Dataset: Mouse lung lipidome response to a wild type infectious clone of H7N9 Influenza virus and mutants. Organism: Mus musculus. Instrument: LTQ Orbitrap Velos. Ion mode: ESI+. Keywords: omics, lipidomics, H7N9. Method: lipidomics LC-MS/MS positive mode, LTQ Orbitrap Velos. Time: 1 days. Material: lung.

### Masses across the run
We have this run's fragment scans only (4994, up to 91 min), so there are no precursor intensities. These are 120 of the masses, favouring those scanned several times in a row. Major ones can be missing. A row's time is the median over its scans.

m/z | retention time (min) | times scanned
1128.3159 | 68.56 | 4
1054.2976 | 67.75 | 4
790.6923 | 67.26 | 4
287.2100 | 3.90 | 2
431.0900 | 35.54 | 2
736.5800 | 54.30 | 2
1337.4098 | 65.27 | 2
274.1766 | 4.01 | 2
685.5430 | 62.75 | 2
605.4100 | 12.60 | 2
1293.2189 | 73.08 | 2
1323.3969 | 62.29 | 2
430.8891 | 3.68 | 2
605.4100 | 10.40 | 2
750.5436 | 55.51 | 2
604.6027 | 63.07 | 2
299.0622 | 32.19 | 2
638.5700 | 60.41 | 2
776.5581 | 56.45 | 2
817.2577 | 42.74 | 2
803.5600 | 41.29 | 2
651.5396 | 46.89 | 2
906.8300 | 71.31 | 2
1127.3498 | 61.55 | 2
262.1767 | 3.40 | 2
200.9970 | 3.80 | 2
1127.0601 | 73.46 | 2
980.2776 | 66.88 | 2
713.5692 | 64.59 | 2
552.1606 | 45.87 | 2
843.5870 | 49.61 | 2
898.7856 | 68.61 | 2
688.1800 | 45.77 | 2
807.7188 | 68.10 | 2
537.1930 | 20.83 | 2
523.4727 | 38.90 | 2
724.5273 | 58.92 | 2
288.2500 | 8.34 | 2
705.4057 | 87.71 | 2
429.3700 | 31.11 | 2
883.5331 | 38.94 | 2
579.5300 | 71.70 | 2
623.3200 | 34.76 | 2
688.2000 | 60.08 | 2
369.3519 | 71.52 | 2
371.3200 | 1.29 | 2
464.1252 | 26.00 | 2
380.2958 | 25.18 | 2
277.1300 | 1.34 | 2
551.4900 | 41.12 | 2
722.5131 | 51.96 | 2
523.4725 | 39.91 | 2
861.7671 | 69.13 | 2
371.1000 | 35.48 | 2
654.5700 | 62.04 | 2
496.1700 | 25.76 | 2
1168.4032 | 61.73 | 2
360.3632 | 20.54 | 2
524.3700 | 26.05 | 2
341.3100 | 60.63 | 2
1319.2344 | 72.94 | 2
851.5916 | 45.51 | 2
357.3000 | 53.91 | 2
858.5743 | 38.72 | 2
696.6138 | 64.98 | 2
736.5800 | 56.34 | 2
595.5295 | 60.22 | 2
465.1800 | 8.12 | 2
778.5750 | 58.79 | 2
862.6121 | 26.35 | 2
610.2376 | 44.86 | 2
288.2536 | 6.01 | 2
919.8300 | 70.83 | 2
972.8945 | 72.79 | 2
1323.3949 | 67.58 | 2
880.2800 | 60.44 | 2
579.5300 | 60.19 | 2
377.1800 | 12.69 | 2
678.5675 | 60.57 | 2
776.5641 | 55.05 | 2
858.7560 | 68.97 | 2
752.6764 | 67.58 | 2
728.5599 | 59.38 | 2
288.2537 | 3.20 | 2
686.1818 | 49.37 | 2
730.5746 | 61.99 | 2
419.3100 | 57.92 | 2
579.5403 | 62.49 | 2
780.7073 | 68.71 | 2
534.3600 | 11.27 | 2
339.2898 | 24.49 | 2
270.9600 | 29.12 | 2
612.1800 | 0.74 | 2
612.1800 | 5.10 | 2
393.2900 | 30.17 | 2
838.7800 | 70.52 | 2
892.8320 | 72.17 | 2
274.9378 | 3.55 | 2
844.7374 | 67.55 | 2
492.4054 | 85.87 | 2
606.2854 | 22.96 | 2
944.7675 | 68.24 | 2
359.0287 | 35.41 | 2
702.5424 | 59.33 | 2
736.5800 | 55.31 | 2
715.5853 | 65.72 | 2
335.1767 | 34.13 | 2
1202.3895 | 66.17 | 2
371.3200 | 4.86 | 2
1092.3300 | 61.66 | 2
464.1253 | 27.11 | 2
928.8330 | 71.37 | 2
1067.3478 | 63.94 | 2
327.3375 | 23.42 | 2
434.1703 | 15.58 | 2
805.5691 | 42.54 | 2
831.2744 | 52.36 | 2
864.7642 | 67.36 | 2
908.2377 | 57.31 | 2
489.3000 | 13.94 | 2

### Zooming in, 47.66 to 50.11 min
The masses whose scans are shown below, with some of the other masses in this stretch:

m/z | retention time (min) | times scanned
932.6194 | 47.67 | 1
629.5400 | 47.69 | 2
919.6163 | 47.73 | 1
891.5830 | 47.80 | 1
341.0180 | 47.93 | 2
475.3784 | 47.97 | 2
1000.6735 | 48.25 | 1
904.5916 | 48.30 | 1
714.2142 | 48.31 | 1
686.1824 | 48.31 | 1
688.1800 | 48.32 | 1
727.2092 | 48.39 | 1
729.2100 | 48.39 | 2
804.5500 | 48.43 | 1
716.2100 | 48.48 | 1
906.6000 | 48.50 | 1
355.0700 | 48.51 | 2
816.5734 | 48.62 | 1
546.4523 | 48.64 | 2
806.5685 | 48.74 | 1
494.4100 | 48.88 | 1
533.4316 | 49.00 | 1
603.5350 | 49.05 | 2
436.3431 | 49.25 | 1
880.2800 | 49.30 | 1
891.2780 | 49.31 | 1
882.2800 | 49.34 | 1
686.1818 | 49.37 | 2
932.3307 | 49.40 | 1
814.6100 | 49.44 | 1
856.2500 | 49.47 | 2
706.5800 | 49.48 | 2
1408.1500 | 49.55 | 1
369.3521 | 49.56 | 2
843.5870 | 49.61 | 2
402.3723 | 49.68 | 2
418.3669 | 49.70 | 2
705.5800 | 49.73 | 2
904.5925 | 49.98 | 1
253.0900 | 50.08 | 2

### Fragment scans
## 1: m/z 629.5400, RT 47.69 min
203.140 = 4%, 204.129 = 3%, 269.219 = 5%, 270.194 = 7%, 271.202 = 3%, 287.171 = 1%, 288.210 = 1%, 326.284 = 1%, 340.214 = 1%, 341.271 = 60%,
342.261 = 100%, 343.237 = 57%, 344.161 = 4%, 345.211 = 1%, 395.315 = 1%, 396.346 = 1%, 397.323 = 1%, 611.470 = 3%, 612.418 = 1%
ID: Ion formula probably C41H71O4+. What was isolated is the M+2 isotope of that ion.

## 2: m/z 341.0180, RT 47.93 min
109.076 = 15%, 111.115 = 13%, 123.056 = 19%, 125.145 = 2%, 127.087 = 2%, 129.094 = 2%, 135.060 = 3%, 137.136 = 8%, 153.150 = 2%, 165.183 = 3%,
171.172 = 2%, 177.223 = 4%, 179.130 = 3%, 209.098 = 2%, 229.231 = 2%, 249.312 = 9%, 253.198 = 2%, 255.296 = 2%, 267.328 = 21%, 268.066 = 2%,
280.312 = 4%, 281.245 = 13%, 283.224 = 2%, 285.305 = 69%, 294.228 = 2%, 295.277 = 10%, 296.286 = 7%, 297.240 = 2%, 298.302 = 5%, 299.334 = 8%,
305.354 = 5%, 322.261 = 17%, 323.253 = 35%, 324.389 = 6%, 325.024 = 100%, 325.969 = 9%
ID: Low-mass fragments fit 123.056 C6H7N2O+, 109.076 C6H9N2+.

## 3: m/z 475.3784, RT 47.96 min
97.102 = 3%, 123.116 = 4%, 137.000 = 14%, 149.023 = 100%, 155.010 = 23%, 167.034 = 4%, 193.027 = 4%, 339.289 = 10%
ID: Ion formula probably C30H51O4+. Confidence 0.65. Class: Benzene and substituted derivatives.
Peaks: 149.023: C8H5O3+ | 339.289: C21H39O3+ (loss of C9H12O)
Candidates for C30H50O4 [M+H]+, with the chance of each: 2-docosoxycarbonylbenzoic acid, CCCCCCCCCCCCCCCCCCCCCCOC(=O)c1ccccc1C(=O)O (0.14) | Diundecyl phthalate, CCCCCCCCCCCOC(=O)c1ccccc1C(=O)OCCCCCCCCCCC (0.12) | bis(9-methyldecyl) benzene-1,2-dicarboxylate, CC(C)CCCCCCCCOC(=O)c1ccccc1C(=O)OCCCCCCCCC(C)C (0.05) | bis(2-ethylnonyl) benzene-1,2-dicarboxylate, CCCCCCCC(CC)COC(=O)c1ccccc1C(=O)OCC(CC)CCCCCCC (0.03) | 2-(20-methylhenicosoxycarbonyl)benzoic acid, CC(C)CCCCCCCCCCCCCCCCCCCOC(=O)c1ccccc1C(=O)O (0.03) | none of these (0.63)

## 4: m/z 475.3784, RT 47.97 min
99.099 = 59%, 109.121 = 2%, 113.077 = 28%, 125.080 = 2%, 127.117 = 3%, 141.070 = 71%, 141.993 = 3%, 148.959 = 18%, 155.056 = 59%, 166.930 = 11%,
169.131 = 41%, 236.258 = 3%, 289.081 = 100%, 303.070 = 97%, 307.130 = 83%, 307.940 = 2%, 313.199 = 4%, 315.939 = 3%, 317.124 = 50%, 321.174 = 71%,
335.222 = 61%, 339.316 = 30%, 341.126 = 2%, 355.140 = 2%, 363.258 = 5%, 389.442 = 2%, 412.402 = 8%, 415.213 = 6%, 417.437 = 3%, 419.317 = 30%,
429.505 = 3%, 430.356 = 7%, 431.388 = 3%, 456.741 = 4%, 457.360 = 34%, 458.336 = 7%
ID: Neutral losses: C4H8 to 419.317. Low-mass fragments fit 141.070 C11H9+.

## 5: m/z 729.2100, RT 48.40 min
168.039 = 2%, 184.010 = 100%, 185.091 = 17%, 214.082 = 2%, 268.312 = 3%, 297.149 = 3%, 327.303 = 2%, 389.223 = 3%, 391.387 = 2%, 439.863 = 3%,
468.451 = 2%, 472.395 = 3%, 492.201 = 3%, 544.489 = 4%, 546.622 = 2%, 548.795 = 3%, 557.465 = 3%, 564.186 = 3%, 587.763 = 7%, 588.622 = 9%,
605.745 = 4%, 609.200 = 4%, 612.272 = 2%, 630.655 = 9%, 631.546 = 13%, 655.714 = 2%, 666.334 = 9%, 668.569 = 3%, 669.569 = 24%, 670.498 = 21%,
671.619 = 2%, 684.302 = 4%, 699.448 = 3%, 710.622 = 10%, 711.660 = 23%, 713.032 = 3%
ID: Unassigned.

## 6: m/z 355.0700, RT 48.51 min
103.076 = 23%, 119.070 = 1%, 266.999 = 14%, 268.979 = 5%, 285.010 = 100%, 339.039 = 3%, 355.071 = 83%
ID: Likely siloxane background ion. Confidence 0.95.

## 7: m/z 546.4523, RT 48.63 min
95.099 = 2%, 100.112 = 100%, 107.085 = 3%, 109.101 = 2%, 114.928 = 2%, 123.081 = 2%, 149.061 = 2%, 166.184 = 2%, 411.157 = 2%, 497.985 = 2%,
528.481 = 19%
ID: Ion formula probably C34H60NO4+. A better scan would help confirm this. Confidence 0.76.
Peaks: 100.112: C6H14N+

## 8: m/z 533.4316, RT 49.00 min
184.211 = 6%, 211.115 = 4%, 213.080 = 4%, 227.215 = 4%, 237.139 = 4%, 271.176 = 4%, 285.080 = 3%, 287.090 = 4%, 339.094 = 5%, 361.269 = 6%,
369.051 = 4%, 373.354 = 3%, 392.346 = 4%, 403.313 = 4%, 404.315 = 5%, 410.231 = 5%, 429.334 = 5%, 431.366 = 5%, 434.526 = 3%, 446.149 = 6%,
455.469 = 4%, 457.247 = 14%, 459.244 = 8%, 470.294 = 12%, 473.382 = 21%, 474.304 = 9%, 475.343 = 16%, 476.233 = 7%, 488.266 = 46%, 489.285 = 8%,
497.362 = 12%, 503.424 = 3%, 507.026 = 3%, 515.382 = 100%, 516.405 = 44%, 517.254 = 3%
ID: Ion formula probably C32H57N2O4+. Much of the strong signal is not assigned to this ion.

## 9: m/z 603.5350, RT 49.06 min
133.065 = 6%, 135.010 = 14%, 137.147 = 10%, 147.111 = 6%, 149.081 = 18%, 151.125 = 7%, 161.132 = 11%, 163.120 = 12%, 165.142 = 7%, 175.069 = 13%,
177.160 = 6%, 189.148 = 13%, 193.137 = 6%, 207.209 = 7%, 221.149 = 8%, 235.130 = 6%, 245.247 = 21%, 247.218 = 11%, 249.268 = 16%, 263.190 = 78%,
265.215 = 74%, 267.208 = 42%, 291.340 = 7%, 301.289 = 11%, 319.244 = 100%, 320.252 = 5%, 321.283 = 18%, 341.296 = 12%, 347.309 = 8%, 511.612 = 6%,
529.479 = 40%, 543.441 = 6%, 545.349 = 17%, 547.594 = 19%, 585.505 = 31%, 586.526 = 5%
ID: Ion formula probably C39H71O4+.

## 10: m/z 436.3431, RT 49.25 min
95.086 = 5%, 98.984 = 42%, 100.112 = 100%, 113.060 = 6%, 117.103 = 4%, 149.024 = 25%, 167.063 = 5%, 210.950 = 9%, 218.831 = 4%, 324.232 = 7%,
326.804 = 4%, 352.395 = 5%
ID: Low-mass fragments fit 113.060 C6H9O2+, 100.112 C6H14N+.

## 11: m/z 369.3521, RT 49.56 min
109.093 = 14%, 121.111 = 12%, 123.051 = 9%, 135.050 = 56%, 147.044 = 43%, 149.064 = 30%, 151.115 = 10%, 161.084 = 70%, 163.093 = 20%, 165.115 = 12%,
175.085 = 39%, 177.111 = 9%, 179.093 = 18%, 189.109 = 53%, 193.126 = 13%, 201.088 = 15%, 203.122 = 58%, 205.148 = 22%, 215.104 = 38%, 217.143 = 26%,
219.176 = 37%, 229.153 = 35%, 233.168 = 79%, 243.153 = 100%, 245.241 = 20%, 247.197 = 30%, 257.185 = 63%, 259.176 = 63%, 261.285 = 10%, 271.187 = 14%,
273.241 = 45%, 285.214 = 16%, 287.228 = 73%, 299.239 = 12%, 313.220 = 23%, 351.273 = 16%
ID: The ion is C27H45+. A better scan would help confirm this. Much of the strong signal is not assigned to this ion.

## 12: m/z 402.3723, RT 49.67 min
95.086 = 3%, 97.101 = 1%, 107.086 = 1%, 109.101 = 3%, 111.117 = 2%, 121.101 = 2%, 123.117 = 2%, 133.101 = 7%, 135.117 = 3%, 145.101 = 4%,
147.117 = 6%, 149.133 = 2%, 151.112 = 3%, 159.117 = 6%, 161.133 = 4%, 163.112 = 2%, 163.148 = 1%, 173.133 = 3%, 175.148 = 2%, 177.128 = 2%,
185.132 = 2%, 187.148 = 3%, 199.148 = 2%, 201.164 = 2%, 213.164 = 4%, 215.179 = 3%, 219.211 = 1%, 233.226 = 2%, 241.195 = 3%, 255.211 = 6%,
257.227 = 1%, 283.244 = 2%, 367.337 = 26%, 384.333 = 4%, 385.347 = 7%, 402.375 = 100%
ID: The ion is C27H48NO+. Confidence 1.00. Class: Steroids and steroid derivatives.
Peaks: 95.086: C7H11+ | 97.101: C7H13+ | 107.086: C8H11+ | 109.101: C8H13+ | 111.117: C8H15+ | 121.101: C9H13+ | 123.117: C9H15+ | 133.101: C10H13+ | 135.117: C10H15+ | 145.101: C11H13+ | 147.117: C11H15+ | 149.133: C11H17+ | 151.112: C10H15O+ | 159.117: C12H15+ | 161.133: C12H17+ | 163.112: C11H15O+ | 163.148: C12H19+ | 173.133: C13H17+ | 175.148: C13H19+ | 177.128: C12H17O+ | 185.132: C14H17+ | 187.148: C14H19+ | 199.148: C15H19+ | 201.164: C15H21+ | 213.164: C16H21+ | 215.179: C16H23+ (loss of C11H25NO) | 219.211: C16H27+ (loss of C11H21NO) | 233.226: C17H29+ (loss of C10H19NO) | 257.227: C19H29+ (loss of C8H19NO) | 367.337: C27H43+ (loss of H2O + NH3) | 385.347: C27H45O+ (loss of NH3) | 402.375: precursor

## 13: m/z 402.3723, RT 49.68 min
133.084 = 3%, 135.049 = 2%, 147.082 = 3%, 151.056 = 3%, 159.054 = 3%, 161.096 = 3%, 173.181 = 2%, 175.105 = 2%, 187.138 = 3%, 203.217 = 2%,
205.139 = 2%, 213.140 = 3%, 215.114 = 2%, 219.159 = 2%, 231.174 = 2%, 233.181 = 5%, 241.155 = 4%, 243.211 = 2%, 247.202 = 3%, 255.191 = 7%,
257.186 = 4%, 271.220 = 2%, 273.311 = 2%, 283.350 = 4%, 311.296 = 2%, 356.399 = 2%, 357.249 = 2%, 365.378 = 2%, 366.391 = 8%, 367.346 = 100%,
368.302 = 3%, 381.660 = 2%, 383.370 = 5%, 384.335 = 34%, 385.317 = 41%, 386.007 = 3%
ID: The ion is C27H48NO+. A better scan would help confirm this. Much of the strong signal is not assigned to this ion.

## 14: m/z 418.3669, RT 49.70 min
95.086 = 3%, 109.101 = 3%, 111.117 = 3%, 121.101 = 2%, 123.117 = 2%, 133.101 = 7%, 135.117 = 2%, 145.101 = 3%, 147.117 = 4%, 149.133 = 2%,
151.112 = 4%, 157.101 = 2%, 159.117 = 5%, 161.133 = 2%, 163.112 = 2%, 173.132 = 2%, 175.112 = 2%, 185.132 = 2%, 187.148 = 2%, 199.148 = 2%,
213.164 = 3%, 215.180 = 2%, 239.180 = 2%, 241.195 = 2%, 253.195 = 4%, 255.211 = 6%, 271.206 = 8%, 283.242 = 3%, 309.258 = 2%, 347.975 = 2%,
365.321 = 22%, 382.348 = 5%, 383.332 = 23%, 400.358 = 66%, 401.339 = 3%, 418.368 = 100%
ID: The ion is C27H48NO2+. Confidence 1.00. Class: Steroids and steroid derivatives.
Peaks: 109.101: C8H13+ | 111.117: C8H15+ | 133.101: C10H13+ | 147.117: C11H15+ | 151.112: C10H15O+ | 159.117: C12H15+ | 213.164: C16H21+ | 365.321: C27H41+ (loss of 2 H2O + NH3) | 382.348: C27H44N+ (loss of 2 H2O) | 383.332: C27H43O+ (loss of H2O + NH3) | 400.358: C27H46NO+ (loss of H2O) | 418.368: precursor

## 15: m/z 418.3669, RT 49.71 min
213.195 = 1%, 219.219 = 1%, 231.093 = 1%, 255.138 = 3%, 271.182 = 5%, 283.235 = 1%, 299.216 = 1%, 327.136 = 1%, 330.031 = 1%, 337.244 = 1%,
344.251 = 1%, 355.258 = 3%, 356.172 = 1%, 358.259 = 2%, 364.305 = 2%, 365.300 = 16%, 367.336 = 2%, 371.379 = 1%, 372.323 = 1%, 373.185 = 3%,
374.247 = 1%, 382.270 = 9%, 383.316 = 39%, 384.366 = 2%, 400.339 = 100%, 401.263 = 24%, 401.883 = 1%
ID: The ion is C27H48NO2+. A better scan would help confirm this. Much of the strong signal is not assigned to this ion.

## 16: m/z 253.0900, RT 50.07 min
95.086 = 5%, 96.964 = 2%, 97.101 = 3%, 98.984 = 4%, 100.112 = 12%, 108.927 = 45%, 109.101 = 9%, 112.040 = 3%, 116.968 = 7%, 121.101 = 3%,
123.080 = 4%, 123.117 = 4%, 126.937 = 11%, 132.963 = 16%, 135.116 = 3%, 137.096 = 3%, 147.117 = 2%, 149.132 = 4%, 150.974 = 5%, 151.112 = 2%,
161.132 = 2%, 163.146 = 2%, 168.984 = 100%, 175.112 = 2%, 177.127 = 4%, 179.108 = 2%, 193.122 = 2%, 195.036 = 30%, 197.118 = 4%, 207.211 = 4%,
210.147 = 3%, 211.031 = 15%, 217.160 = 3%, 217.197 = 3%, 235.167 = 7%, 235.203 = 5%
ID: Low-mass fragments fit 109.101 C8H13+.

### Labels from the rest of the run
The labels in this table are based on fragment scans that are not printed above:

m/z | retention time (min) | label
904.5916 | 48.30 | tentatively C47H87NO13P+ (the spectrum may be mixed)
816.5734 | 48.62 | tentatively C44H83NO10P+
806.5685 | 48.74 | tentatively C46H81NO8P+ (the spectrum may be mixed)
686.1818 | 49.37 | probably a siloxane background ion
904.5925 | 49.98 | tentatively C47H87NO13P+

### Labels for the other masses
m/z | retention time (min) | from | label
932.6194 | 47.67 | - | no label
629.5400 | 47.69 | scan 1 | perhaps an isotope peak of C41H71O4+
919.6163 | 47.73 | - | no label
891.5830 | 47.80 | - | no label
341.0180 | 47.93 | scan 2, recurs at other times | no label (perhaps background, or a peak's tail)
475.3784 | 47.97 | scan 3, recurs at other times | tentatively C30H51O4+ (perhaps background, or a peak's tail)
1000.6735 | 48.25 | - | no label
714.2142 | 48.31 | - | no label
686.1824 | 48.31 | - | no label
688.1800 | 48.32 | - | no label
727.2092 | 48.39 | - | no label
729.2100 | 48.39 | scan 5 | no label
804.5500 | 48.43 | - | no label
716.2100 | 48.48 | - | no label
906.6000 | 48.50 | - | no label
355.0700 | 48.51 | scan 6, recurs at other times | probably a siloxane background ion (perhaps background, or a peak's tail)
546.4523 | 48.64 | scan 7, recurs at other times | tentatively C34H60NO4+ (perhaps background, or a peak's tail)
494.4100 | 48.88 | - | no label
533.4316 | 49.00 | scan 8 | tentatively C32H57N2O4+ (the spectrum may be mixed)
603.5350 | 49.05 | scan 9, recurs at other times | tentatively C39H71O4+ (perhaps background, or a peak's tail)
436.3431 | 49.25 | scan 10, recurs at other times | no label (perhaps background, or a peak's tail)
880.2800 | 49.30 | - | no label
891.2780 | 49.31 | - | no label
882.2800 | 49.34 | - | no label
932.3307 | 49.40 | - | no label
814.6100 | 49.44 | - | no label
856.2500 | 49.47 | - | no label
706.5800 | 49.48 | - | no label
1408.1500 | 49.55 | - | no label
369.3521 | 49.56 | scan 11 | probably C27H45+ (the spectrum may be mixed)
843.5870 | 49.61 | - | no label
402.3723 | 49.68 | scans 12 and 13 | C27H48NO+
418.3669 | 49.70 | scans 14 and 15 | C27H48NO2+
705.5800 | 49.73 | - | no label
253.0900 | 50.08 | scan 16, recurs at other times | no label (perhaps background, or a peak's tail)